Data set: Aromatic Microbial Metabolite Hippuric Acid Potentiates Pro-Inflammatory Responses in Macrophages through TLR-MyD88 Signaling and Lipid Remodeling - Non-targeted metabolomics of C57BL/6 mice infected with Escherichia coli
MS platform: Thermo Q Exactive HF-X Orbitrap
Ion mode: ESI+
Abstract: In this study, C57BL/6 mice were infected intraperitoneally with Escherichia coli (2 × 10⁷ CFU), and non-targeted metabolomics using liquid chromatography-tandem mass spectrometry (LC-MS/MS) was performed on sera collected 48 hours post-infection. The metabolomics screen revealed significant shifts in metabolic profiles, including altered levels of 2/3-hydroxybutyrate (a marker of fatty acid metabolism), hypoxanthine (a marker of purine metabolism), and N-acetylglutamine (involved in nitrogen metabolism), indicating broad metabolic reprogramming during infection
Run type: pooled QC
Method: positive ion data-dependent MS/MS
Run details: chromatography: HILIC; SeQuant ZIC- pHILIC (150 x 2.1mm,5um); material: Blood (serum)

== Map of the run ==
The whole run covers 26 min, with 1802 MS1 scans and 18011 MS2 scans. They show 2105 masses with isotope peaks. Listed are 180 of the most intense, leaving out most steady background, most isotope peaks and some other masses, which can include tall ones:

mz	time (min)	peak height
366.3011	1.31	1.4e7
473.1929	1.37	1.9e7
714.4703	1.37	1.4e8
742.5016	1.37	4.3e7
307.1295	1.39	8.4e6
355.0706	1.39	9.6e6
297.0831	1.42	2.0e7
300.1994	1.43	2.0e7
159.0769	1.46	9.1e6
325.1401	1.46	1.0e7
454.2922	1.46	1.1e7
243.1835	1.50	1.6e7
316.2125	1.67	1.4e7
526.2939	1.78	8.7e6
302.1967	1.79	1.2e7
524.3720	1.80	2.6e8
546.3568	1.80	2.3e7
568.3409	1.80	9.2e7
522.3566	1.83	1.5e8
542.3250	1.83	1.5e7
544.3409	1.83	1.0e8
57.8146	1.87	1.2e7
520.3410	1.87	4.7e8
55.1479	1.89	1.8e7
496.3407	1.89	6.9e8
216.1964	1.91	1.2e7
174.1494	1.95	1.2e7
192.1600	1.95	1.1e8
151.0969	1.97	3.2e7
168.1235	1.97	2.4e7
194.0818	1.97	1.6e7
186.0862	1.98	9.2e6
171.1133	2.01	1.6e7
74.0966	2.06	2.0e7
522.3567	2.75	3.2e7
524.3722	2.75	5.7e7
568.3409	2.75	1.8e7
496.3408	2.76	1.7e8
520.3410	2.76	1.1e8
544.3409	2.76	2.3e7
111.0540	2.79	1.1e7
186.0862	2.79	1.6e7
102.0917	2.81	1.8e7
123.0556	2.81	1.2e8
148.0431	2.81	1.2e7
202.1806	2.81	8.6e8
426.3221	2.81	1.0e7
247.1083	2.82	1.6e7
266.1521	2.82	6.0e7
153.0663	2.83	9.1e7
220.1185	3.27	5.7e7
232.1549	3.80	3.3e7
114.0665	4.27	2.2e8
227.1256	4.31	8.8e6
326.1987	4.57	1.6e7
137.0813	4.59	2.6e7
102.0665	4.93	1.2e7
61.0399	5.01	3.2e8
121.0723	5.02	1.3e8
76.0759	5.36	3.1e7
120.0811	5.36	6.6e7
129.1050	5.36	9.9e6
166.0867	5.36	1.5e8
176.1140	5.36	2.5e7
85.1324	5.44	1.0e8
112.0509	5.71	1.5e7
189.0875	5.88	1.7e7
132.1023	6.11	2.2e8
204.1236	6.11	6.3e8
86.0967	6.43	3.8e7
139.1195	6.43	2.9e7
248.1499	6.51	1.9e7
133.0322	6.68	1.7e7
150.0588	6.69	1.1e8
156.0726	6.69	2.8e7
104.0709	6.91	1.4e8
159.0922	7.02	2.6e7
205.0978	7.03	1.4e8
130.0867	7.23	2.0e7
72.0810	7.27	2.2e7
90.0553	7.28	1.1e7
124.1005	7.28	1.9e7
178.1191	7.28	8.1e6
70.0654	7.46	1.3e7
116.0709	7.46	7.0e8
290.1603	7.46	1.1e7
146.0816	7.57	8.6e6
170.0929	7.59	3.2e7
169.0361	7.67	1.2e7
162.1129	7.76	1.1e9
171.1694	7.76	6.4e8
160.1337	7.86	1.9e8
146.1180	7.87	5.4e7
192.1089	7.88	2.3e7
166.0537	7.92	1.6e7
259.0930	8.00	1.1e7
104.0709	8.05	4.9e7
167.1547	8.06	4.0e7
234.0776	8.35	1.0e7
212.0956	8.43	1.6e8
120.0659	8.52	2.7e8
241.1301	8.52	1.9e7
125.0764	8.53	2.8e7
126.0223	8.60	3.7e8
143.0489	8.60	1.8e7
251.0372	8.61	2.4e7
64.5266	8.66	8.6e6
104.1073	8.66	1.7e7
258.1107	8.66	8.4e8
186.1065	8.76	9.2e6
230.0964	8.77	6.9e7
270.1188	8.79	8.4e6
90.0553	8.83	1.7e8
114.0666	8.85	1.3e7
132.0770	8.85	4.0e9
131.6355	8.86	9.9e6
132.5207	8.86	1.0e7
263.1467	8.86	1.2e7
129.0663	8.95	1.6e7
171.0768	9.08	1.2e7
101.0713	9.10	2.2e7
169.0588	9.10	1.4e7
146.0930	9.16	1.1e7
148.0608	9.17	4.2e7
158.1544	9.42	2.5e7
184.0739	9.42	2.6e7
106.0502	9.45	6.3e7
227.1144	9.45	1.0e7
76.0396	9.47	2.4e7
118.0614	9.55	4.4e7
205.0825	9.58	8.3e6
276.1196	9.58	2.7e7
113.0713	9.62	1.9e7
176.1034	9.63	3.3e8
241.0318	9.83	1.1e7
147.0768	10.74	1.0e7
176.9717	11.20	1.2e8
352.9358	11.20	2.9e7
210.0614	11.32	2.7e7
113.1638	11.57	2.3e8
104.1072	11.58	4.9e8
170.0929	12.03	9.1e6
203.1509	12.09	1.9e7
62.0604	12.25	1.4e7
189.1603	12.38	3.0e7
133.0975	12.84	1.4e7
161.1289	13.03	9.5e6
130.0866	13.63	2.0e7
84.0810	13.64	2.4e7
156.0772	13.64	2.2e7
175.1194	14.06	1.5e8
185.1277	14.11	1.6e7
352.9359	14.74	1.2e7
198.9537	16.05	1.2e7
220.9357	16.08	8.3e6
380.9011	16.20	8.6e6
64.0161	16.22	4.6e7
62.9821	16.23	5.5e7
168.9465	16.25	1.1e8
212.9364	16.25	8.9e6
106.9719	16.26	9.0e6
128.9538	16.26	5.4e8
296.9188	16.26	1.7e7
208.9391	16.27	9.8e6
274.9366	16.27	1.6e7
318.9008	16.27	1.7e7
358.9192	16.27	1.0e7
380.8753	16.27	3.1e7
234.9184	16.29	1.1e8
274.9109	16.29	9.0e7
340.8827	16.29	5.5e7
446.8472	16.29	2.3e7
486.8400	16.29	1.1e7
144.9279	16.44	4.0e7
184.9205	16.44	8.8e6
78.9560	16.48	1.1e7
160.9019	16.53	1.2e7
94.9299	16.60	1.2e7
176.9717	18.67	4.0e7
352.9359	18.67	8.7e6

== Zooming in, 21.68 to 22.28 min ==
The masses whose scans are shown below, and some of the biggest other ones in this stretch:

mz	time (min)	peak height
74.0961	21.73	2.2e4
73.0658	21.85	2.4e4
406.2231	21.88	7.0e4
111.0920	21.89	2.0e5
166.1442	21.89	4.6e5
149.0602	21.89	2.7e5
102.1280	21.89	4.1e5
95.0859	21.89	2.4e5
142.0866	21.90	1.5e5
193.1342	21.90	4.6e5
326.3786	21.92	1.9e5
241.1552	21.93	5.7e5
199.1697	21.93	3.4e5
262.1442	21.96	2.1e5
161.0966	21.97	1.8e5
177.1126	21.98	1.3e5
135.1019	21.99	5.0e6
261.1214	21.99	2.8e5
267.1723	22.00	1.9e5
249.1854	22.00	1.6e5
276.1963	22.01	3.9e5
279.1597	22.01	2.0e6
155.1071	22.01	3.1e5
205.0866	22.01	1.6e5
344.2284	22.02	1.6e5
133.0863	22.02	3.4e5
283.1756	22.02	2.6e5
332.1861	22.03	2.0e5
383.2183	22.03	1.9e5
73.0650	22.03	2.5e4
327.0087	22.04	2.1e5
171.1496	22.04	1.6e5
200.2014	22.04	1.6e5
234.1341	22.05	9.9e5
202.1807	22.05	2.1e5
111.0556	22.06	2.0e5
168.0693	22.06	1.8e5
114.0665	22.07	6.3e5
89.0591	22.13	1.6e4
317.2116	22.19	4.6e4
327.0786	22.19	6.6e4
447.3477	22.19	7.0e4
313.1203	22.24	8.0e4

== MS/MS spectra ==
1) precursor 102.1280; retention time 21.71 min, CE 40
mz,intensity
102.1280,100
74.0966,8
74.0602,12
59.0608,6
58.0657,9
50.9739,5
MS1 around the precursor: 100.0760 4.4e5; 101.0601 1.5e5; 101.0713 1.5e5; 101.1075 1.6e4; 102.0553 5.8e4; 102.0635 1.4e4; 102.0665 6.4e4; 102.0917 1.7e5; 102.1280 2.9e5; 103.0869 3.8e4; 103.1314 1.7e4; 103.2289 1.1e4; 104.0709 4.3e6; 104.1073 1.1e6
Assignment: Ion C6H16N+, likely [M+H]+ of C6H15N; structure open. The spectrum may be mixed.

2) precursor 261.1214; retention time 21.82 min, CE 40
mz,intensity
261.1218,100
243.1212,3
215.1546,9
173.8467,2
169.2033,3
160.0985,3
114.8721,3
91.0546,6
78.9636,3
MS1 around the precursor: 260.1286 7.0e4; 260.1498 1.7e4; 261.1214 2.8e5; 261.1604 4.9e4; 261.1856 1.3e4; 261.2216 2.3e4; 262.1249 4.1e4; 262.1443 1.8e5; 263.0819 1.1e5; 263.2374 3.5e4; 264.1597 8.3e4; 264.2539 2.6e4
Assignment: Ion formula probably C12H18N2NaO3+.

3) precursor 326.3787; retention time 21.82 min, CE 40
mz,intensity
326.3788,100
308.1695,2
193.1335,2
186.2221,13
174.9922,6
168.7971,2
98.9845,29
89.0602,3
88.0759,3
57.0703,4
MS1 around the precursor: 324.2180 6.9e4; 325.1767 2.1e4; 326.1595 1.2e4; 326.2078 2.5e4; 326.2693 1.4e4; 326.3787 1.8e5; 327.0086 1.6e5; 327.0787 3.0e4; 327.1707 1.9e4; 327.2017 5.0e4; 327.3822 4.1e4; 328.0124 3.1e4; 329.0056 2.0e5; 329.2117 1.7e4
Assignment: The ion is C22H48N+.

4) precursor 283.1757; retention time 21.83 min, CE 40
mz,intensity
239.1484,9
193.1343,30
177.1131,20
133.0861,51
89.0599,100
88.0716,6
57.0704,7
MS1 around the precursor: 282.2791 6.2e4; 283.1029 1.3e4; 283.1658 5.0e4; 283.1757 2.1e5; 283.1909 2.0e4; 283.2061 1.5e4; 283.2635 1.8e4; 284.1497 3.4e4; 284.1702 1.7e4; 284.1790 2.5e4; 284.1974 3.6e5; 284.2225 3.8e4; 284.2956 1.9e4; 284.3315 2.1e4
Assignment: Hexaethylene glycol, OCCOCCOCCOCCOCCOCCO or a close isomer (C12H26O7, [M+H]+). Class: Organooxygen compounds.
Peaks: 57.0704 = C4H9+; 89.0599 = C4H9O2+; 133.0861 = C6H13O3+; 177.1131 = C8H17O4+
Ranked candidates for C12H26O7 [M+H]+: Hexaethylene glycol, OCCOCCOCCOCCOCCOCCO: 0.46; other: 0.54

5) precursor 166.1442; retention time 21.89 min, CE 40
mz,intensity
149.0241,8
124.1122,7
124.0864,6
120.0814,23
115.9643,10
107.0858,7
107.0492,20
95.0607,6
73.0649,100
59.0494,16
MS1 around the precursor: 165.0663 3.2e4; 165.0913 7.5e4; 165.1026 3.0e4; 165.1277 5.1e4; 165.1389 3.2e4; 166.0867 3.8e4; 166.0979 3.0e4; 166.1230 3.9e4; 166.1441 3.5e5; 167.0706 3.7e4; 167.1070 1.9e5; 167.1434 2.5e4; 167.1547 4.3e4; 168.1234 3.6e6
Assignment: Ion C7H20NO3+, likely [M+NH4]+ of C7H16O3; structure open. Class: Organooxygen compounds.
Peaks: 59.0494 = C3H7O+; 73.0649 = C4H9O+
Ranked candidates for C7H16O3 [M+NH4]+: 1-(1-methoxypropan-2-yloxy)propan-2-ol, COCC(C)OCC(C)O: 0.14; 1-(2-methoxypropoxy)propan-2-ol, COC(C)COCC(C)O: 0.04; 2-(1-methoxypropan-2-yloxy)propan-1-ol, COCC(C)OC(C)CO: 0.04; 1-ethoxy-2-(2-methoxyethoxy)ethane, CCOCCOCCOC: 0.03; other: 0.75

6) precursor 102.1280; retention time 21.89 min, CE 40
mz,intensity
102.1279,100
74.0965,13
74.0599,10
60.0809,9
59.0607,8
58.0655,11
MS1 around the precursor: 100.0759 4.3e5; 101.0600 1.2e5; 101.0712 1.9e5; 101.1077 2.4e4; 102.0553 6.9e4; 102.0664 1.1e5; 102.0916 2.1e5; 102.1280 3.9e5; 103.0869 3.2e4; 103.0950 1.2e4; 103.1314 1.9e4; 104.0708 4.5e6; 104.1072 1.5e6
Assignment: The ion is C6H16N+. Class: Organonitrogen compounds.
Peaks: 58.0655 = C3H8N+ loss of C3H8; 60.0809 = C3H10N+ loss of C3H6; 74.0965 = C4H12N+ loss of C2H4; 102.1279 = C6H16N+ (precursor)

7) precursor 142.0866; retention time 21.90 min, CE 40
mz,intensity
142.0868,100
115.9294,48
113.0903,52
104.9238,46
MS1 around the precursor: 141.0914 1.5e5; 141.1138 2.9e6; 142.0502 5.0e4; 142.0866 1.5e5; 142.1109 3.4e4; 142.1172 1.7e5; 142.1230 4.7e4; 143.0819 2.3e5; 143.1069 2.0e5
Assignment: The ion is C7H12NO2+. The spectrum may be mixed.

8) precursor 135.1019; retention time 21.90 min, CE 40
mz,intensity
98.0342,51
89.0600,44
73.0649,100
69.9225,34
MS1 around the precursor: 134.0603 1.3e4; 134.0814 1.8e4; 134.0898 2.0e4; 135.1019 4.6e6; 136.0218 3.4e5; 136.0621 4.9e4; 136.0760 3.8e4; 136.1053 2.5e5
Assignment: Ion C6H15O3+, likely [M+H]+ of C6H14O3; structure open.
Peaks: 73.0649 = C4H9O+ loss of C2H6O2; 89.0600 = C4H9O2+ loss of C2H6O
Ranked candidates for C6H14O3 [M+H]+: 2-(2-Ethoxyethoxy)ethanol, CCOCCOCCO: 0.49; other: 0.51

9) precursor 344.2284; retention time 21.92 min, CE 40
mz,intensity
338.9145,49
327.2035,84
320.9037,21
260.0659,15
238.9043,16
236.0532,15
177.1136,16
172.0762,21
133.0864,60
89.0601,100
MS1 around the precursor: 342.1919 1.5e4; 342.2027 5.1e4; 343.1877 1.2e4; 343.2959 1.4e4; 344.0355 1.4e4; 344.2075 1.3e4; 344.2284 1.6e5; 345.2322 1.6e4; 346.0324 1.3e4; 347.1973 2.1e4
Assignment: heptaethylene glycol, OCCOCCOCCOCCOCCOCCOCCO or a close isomer (C14H30O8, [M+NH4]+).

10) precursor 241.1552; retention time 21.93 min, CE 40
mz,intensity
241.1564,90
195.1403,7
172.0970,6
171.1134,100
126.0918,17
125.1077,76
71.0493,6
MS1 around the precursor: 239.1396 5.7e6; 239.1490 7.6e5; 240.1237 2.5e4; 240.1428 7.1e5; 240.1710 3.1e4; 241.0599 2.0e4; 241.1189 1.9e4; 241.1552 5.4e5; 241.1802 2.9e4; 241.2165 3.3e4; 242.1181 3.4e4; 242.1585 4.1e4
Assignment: The ion is C12H21N2O3+.
Peaks: 71.0493 = C4H7O+; 125.1077 = C7H13N2+; 126.0918 = C7H12NO+; 171.1134 = C8H15N2O2+ loss of C4H6O; 172.0970 = C8H14NO3+ loss of C4H7N; 241.1564 = C12H21N2O3+ (precursor)

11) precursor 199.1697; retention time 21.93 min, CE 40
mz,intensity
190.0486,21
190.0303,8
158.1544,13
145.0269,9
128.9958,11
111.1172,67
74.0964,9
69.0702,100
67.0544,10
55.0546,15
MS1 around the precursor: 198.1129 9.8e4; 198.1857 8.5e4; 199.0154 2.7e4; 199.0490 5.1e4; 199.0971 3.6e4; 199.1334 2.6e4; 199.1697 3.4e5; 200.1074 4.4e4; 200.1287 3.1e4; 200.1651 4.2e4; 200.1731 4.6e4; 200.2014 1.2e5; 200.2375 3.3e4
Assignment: The ion is C12H23O2+.
Peaks: 55.0546 = C4H7+; 67.0544 = C5H7+; 69.0702 = C5H9+; 111.1172 = C8H15+ loss of C4H8O2

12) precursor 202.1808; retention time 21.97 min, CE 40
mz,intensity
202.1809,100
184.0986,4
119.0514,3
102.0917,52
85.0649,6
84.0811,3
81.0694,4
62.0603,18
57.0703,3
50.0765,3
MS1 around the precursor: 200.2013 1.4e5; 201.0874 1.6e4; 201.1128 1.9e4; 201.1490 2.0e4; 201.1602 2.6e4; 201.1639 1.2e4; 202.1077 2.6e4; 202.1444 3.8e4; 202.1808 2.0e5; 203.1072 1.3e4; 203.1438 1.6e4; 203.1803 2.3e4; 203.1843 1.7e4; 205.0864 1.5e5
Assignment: 4-Hydroxy-1-(2-hydroxyethyl)-2,2,6,6-tetramethylpiperidine, C11H23NO2, [M+H]+, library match (level 2). SMILES CC1(C)CC(O)CC(C)(C)N1CCO.
Peaks: 57.0703 = C4H9+; 62.0603 = C2H8NO+; 81.0694 = C6H9+; 84.0811 = C5H10N+ tetrahydropyridinium (piperidine type); 85.0649 = C5H9O+; 102.0917 = C5H12NO+; 202.1809 = C11H24NO2+ (precursor)

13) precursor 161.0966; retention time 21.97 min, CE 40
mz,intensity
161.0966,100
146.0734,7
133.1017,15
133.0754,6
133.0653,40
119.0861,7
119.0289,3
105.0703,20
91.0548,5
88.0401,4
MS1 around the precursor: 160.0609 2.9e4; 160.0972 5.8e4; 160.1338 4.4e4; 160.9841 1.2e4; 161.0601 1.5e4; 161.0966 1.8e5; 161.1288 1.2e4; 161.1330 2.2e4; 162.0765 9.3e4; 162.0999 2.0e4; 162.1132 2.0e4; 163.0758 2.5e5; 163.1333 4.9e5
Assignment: The ion is C11H13O+.
Peaks: 91.0548 = C7H7+ loss of C4H6O; 105.0703 = C8H9+ loss of C3H4O; 119.0861 = C9H11+ loss of C2H2O; 133.0653 = C9H9O+ loss of C2H4; 133.1017 = C10H13+ loss of CO; 146.0734 = C10H10O+•; 161.0966 = C11H13O+ (precursor)

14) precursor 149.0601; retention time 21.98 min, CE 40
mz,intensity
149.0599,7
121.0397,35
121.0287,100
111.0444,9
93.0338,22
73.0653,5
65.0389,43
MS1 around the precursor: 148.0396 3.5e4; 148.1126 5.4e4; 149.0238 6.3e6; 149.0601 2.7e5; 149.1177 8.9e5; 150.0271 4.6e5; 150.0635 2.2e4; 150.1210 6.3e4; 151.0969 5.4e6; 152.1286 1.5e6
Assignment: The ion is C9H9O2+.
Peaks: 65.0389 = C5H5+ loss of C4H4O2; 93.0338 = C6H5O+ loss of C3H4O; 111.0444 = C6H7O2+ loss of C3H2; 121.0287 = C7H5O2+ loss of C2H4; 149.0599 = C9H9O2+ (precursor)
Ranked candidates for C9H10O3 [M+H-H2O]+: Ethyl salicylate, CCOC(=O)c1ccccc1O: 0.11; 2-Ethoxybenzoic acid, CCOc1ccccc1C(=O)O: 0.03; other: 0.86

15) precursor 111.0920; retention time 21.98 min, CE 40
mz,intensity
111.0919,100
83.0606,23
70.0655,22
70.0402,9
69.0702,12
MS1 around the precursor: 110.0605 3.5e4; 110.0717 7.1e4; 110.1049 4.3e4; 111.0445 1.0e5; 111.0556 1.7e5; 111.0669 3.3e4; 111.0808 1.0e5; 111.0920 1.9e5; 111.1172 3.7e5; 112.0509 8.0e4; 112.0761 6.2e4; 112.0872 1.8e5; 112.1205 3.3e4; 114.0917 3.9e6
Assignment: The ion is C6H11N2+.
Peaks: 69.0702 = C5H9+ loss of CH2N2; 70.0655 = C4H8N+ loss of C2H3N; 83.0606 = C4H7N2+ loss of C2H4; 111.0919 = C6H11N2+ (precursor)

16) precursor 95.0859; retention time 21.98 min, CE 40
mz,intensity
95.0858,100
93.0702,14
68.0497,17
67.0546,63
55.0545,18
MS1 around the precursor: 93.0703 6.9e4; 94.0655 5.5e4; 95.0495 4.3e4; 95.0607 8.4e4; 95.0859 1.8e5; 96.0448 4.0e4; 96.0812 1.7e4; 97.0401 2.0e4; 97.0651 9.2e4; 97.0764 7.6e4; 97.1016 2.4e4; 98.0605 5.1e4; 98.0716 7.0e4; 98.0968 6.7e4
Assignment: The ion is C7H11+.
Peaks: 55.0545 = C4H7+ loss of C3H4; 67.0546 = C5H7+ loss of C2H4; 95.0858 = C7H11+ (precursor)

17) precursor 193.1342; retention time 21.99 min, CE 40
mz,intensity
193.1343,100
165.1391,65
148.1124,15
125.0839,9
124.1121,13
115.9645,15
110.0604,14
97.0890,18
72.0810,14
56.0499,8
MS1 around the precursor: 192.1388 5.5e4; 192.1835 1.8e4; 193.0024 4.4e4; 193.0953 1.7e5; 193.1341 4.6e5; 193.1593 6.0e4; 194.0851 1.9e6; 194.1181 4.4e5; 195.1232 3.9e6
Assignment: The ion is C11H17N2O+.
Peaks: 56.0499 = C3H6N+; 72.0810 = C4H10N+; 110.0604 = C6H8NO+ loss of C5H9N; 124.1121 = C8H14N+ loss of C3H3NO; 148.1124 = C10H14N+ loss of CH3NO; 165.1391 = C10H17N2+ loss of CO; 193.1343 = C11H17N2O+ (precursor)

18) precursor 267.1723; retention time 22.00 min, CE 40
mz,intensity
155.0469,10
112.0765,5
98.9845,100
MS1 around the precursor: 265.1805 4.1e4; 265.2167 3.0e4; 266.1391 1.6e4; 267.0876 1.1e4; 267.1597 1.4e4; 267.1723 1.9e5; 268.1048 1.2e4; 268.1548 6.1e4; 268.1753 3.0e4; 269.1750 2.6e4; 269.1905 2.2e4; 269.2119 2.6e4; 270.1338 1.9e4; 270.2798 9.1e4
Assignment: Tributyl phosphate, CCCCOP(=O)(OCCCC)OCCCC; C12H27O4P, [M+H]+. No standard was run. Class: Organic phosphoric acids and derivatives.
Peaks: 98.9845 = H4O4P+; 155.0469 = C4H12O4P+
Ranked candidates for C12H27O4P [M+H]+: Tributyl phosphate, CCCCOP(=O)(OCCCC)OCCCC: 0.91; other: 0.09

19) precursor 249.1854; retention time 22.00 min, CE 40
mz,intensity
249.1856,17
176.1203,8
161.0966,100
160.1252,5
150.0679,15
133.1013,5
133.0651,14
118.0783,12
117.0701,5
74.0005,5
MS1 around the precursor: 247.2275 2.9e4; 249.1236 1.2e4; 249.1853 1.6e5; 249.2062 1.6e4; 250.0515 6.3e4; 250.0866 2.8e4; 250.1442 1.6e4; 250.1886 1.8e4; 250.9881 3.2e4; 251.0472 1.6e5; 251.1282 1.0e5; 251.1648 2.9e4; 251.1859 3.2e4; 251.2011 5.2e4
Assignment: The ion is C16H25O2+.
Peaks: 117.0701 = C9H9+; 118.0783 = C9H10+•; 133.0651 = C9H9O+; 133.1013 = C10H13+; 150.0679 = C9H10O2+•; 161.0966 = C11H13O+ loss of C5H12O; 249.1856 = C16H25O2+ (precursor)

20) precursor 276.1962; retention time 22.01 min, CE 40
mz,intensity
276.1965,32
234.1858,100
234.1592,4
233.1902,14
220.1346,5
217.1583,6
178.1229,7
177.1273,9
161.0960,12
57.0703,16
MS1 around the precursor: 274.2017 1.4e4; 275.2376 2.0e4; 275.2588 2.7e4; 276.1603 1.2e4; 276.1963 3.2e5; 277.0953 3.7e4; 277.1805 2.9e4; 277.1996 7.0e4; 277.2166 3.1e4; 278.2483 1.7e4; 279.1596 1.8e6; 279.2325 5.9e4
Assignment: The ion is C17H26NO2+.
Peaks: 57.0703 = C4H9+; 161.0960 = C11H13O+; 177.1273 = C12H17O+ loss of C5H9NO; 178.1229 = C11H16NO+ loss of C6H10O; 220.1346 = C13H18NO2+ loss of C4H8; 233.1902 = C16H25O+ loss of HNCO; 234.1858 = C15H24NO+ loss of C2H2O; 276.1965 = C17H26NO2+ (precursor)
Ranked candidates for C17H25NO2 [M+H]+: CC(C)(C)c1cc(C2CC(=O)N2)cc(C(C)(C)C)c1O (in silico): 0.10; 3-(3,5-ditert-butyl-2-hydroxyphenyl)prop-2-enamide, CC(C)(C)c1cc(C=CC(N)=O)c(O)c(C(C)(C)C)c1: 0.03; other: 0.87

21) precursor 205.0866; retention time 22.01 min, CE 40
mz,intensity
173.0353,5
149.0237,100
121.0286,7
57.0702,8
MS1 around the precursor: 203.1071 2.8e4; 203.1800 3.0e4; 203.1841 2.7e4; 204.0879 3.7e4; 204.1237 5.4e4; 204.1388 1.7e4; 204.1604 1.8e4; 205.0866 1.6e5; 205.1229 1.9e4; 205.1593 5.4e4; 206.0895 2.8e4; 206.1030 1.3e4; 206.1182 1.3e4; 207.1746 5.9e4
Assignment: The ion is C12H13O3+. Class: Benzene and substituted derivatives.
Peaks: 57.0702 = C4H9+; 121.0286 = C7H5O2+ loss of C5H8O; 149.0237 = C8H5O3+ loss of C4H8

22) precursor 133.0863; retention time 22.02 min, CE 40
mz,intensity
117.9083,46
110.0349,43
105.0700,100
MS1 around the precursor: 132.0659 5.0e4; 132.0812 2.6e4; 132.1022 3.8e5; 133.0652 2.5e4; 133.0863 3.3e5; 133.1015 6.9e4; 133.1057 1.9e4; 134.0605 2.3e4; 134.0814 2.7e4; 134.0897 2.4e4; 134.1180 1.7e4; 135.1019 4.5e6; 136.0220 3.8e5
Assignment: Ion formula probably C6H13O3+. Possibly formed in the source.

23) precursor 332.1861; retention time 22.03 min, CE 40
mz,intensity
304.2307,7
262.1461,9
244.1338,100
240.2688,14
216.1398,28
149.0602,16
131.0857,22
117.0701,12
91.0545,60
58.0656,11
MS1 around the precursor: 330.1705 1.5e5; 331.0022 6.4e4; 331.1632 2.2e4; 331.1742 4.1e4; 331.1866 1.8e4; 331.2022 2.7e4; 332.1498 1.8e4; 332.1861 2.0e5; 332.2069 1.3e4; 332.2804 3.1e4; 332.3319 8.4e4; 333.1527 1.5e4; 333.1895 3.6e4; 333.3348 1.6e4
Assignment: The ion is C19H26NO4+.
Peaks: 58.0656 = C3H8N+; 91.0545 = C7H7+; 117.0701 = C9H9+; 131.0857 = C10H11+; 149.0602 = C9H9O2+; 216.1398 = C14H18NO+; 244.1338 = C15H18NO2+ loss of C4H8O2

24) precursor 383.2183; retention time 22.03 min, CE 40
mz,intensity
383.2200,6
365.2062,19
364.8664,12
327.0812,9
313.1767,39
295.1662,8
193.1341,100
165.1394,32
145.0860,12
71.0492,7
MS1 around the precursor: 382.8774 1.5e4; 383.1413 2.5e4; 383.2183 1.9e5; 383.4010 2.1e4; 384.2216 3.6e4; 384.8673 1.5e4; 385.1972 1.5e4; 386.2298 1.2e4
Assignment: Formula C19H30N2O6 ([M+H]+), rings plus double bonds: 6. No structure assigned.
Peaks: 71.0492 = C4H7O+; 145.0860 = C7H13O3+; 165.1394 = C10H17N2+; 193.1341 = C11H17N2O+; 295.1662 = C15H23N2O4+ loss of C4H8O2; 313.1767 = C15H25N2O5+ loss of C4H6O; 383.2200 = C19H31N2O6+ (precursor)

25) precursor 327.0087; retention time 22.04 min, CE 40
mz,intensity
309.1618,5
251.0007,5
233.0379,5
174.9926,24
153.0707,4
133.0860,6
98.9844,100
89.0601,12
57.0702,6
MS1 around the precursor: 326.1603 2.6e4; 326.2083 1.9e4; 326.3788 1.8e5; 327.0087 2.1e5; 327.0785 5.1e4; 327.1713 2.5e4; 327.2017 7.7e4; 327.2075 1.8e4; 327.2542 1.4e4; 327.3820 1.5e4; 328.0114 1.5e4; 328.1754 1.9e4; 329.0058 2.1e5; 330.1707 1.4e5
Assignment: The ion is C9H19Cl3O4P+. Class: Organic phosphoric acids and derivatives.
Peaks: 57.0702 = C4H9+
Ranked candidates for C9H18Cl3O4P [M+H]+: Tris(1-chloro-2-propyl)phosphate, CC(CCl)OP(=O)(OC(C)CCl)OC(C)CCl: 0.28; bis(1-chloropropan-2-yl) 2-chloropropyl phosphate, CC(Cl)COP(=O)(OC(C)CCl)OC(C)CCl: 0.05; Tris(2-chloropropyl) phosphate, CC(Cl)COP(=O)(OCC(C)Cl)OCC(C)Cl: 0.04; other: 0.63

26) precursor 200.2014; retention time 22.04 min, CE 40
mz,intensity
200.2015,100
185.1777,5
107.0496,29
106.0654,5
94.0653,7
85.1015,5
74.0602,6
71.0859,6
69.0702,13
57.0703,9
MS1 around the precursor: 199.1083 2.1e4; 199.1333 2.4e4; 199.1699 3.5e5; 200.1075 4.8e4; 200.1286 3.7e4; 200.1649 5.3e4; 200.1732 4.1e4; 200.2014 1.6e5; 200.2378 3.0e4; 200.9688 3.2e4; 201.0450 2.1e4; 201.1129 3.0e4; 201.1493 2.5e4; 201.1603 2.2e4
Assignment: The ion is C12H26NO+. The spectrum may be mixed.

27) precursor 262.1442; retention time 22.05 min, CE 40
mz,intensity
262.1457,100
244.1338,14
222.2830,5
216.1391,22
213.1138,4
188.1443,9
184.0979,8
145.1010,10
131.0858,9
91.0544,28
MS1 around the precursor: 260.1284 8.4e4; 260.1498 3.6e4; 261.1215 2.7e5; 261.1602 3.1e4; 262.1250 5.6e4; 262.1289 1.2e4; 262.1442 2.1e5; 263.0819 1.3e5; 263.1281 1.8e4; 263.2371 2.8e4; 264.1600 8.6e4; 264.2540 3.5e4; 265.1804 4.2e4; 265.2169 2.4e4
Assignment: Ion C15H20NO3+, likely [M+H]+ of C15H19NO3; structure open.
Peaks: 91.0544 = C7H7+; 131.0858 = C10H11+; 145.1010 = C11H13+; 184.0979 = C9H14NO3+ loss of C6H6; 188.1443 = C13H18N+ loss of C2H2O3; 216.1391 = C14H18NO+ loss of CH2O2; 244.1338 = C15H18NO2+ loss of H2O; 262.1457 = C15H20NO3+ (precursor)

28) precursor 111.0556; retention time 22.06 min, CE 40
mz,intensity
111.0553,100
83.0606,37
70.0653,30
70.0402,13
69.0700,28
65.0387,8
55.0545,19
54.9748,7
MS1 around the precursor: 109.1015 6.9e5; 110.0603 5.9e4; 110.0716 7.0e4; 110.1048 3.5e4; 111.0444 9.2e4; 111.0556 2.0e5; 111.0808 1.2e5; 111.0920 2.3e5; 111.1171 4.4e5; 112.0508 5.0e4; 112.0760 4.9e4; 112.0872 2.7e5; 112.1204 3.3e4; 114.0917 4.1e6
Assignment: Ion C5H7N2O+, likely [M+H]+ of C5H6N2O; structure open. The spectrum may be mixed.

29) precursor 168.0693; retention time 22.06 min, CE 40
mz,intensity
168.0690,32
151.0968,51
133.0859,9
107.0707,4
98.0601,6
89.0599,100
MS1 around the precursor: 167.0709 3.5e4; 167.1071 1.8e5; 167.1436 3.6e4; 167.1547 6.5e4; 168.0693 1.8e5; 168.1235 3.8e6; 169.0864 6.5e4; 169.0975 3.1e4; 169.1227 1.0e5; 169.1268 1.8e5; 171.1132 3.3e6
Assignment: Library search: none. Formula: undetermined. By mass alone: 89.0599 C4H9O2+. The spectrum may be mixed.

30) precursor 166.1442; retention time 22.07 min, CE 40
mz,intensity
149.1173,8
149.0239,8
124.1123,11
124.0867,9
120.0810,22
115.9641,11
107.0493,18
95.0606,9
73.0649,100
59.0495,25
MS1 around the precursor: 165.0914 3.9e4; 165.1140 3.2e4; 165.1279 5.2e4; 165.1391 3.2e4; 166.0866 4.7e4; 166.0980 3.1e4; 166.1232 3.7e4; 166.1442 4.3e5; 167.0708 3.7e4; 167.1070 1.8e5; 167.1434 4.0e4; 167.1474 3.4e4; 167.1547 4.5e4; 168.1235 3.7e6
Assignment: Ion C7H20NO3+, likely [M+NH4]+ of C7H16O3; structure open. Class: Organooxygen compounds.
Peaks: 59.0495 = C3H7O+; 73.0649 = C4H9O+; 149.1173 = C7H17O3+ loss of NH3
Ranked candidates for C7H16O3 [M+NH4]+: 1-(1-methoxypropan-2-yloxy)propan-2-ol, COCC(C)OCC(C)O: 0.13; 1-(2-methoxypropoxy)propan-2-ol, COC(C)COCC(C)O: 0.04; 2-(1-methoxypropan-2-yloxy)propan-1-ol, COCC(C)OC(C)CO: 0.04; 1-ethoxy-2-(2-methoxyethoxy)ethane, CCOCCOCCOC: 0.03; other: 0.76

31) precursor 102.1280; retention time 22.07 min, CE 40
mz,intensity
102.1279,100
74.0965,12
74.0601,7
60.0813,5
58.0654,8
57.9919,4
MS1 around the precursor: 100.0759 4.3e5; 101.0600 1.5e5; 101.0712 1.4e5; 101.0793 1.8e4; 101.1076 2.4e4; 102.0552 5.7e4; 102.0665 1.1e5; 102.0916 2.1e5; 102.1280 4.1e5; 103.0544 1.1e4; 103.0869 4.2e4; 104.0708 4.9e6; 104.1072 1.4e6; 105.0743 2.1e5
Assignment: Ion C6H16N+, likely [M+H]+ of C6H15N; structure open. Class: Organonitrogen compounds.
Peaks: 58.0654 = C3H8N+ loss of C3H8; 60.0813 = C3H10N+ loss of C3H6; 74.0965 = C4H12N+ loss of C2H4; 102.1279 = C6H16N+ (precursor)
Ranked candidates for C6H15N [M+H]+: Triethylamine, CCN(CC)CC: 0.38; hexylamine, CCCCCCN: 0.17; 1,3-Dimethylbutylamine, CC(C)CC(C)N: 0.08; other: 0.37

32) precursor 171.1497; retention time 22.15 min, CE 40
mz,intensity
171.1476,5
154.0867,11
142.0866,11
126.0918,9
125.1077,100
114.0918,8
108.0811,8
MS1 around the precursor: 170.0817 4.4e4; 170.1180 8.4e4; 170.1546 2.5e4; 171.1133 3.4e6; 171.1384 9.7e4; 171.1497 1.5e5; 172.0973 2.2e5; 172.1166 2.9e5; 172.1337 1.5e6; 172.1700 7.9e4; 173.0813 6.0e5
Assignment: Ion C9H19N2O+, likely [M+H]+ of C9H18N2O; structure open. The spectrum may be mixed.
Peaks: 108.0811 = C7H10N+; 114.0918 = C6H12NO+ loss of C3H7N; 125.1077 = C7H13N2+ loss of C2H6O; 126.0918 = C7H12NO+ loss of C2H7N; 171.1476 = C9H19N2O+ (precursor)

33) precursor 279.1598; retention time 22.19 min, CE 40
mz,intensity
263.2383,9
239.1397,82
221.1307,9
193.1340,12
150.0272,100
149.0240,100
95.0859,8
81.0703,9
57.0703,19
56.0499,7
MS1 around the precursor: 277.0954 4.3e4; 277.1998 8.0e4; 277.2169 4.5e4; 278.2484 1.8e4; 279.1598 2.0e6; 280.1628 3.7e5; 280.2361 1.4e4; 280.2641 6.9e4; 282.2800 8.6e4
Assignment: Ion C16H23O4+, likely [M+H]+ of C16H22O4; structure open. Much of the strong signal is not assigned to this ion.

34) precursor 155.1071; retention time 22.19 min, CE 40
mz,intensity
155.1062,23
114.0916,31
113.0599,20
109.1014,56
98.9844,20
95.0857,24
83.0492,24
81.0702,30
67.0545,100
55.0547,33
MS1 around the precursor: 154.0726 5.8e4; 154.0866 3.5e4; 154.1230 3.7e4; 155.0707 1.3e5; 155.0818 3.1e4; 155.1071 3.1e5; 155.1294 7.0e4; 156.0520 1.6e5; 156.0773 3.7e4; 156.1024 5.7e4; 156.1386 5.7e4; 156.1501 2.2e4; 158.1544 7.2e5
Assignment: Ion C9H15O2+, likely [M+H]+ of C9H14O2; structure open.
Peaks: 55.0547 = C4H7+; 67.0545 = C5H7+ loss of C4H8O2; 81.0702 = C6H9+ loss of C3H6O2; 83.0492 = C5H7O+ loss of C4H8O; 95.0857 = C7H11+ loss of C2H4O2; 109.1014 = C8H13+ loss of CH2O2; 113.0599 = C6H9O2+ loss of C3H6; 155.1062 = C9H15O2+ (precursor)

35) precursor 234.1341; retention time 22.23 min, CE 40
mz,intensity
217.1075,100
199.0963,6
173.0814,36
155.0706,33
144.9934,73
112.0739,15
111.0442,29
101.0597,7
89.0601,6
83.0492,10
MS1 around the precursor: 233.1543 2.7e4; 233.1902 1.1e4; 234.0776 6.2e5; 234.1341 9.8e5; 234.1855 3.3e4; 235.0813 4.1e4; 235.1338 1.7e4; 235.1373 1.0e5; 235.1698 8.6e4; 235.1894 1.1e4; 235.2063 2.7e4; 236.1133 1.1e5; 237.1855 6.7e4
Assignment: [M+NH4]+ of C10H16O5; probably Lactone G (AA-DEG), O=C1CCCCC(=O)OCCOCCO1 or a near isomer.
Peaks: 83.0492 = C5H7O+; 89.0601 = C4H9O2+; 101.0597 = C5H9O2+; 111.0442 = C6H7O2+; 155.0706 = C8H11O3+; 173.0814 = C8H13O4+ loss of C2H7NO; 199.0963 = C10H15O4+ loss of H2O + NH3; 217.1075 = C10H17O5+ loss of NH3
Ranked candidates for C10H16O5 [M+NH4]+: Lactone G (AA-DEG), O=C1CCCCC(=O)OCCOCCO1: 0.39; 9,10-dimethyl-1,4,7-trioxacycloundecane-8,11-dione, CC1C(=O)OCCOCCOC(=O)C1C: 0.03; other: 0.58

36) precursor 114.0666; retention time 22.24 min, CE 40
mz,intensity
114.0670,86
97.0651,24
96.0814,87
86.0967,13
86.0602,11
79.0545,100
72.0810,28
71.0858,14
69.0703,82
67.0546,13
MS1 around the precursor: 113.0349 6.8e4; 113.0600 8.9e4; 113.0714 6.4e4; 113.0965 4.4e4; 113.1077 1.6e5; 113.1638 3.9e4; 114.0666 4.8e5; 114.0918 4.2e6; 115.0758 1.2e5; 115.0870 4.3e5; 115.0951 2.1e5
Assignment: The ion is C4H8N3O+. This scan alone may not settle the call. The spectrum may be mixed.

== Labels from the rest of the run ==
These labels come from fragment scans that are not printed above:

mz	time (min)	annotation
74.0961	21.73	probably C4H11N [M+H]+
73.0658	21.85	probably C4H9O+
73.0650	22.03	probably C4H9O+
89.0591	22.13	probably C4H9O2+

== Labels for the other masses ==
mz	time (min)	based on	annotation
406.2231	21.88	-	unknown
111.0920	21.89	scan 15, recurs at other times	C6H11N2+ (perhaps background, or a peak's tail)
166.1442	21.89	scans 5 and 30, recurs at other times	probably C7H16O3 [M+NH4]+ (perhaps background, or a peak's tail)
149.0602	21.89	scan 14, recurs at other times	C9H9O2+ (perhaps background, or a peak's tail)
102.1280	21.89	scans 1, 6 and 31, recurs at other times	probably C6H15N [M+H]+ (the spectrum may be mixed) (perhaps background, or a peak's tail)
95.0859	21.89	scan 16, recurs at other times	C7H11+ (perhaps background, or a peak's tail)
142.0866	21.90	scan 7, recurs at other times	probably C7H12NO2+ (the spectrum may be mixed) (perhaps background, or a peak's tail)
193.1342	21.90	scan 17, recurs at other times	C11H17N2O+ (perhaps background, or a peak's tail)
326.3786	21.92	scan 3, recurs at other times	probably C22H48N+ (perhaps background, or a peak's tail)
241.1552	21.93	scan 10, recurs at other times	C12H21N2O3+ (perhaps background, or a peak's tail)
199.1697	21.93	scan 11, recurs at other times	C12H23O2+ (perhaps background, or a peak's tail)
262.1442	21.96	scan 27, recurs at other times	probably C15H19NO3 [M+H]+ (perhaps background, or a peak's tail)
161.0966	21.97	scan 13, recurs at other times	C11H13O+ (perhaps background, or a peak's tail)
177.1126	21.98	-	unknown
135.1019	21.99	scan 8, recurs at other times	probably C6H14O3 [M+H]+ (perhaps background, or a peak's tail)
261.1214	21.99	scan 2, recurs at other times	tentatively C12H18N2NaO3+ (perhaps background, or a peak's tail)
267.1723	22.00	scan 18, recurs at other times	Tributyl phosphate, C12H27O4P [M+H]+, usually a lab contaminant (perhaps background, or a peak's tail)
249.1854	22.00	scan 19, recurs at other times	C16H25O2+ (perhaps background, or a peak's tail)
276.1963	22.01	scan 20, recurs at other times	C17H26NO2+ (perhaps background, or a peak's tail)
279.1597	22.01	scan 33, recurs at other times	probably C16H22O4 [M+H]+ (the spectrum may be mixed) (perhaps background, or a peak's tail)
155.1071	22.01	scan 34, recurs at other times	probably C9H14O2 [M+H]+ (perhaps background, or a peak's tail)
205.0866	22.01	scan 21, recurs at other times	C12H13O3+ (perhaps background, or a peak's tail)
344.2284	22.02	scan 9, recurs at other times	likely heptaethylene glycol or an isomer, C14H30O8 [M+NH4]+, usually a lab contaminant (perhaps background, or a peak's tail)
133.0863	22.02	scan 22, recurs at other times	tentatively C6H13O3+ (perhaps background, or a peak's tail)
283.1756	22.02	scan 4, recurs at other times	Hexaethylene glycol or an isomer, C12H26O7 [M+H]+, usually a lab contaminant (perhaps background, or a peak's tail)
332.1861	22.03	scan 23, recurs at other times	C19H26NO4+ (perhaps background, or a peak's tail)
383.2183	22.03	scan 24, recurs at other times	probably C19H30N2O6 [M+H]+ (perhaps background, or a peak's tail)
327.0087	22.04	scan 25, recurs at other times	C9H19Cl3O4P+ (perhaps background, or a peak's tail)
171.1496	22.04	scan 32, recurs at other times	probably C9H18N2O [M+H]+ (the spectrum may be mixed) (perhaps background, or a peak's tail)
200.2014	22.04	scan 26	probably C12H26NO+ (the spectrum may be mixed)
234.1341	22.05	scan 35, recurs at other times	likely Lactone G (AA-DEG) or an isomer, C10H16O5 [M+NH4]+, usually a lab contaminant (perhaps background, or a peak's tail)
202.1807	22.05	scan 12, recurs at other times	putatively 4-Hydroxy-1-(2-hydroxyethyl)-2,2,6,6-tetramethylpiperidine, C11H23NO2 [M+H]+, usually a lab contaminant (perhaps background, or a peak's tail)
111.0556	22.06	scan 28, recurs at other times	probably C5H6N2O [M+H]+ (the spectrum may be mixed) (perhaps background, or a peak's tail)
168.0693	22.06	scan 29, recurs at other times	unknown (perhaps background, or a peak's tail)
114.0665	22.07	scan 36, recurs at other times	probably C4H8N3O+ (the spectrum may be mixed) (perhaps background, or a peak's tail)
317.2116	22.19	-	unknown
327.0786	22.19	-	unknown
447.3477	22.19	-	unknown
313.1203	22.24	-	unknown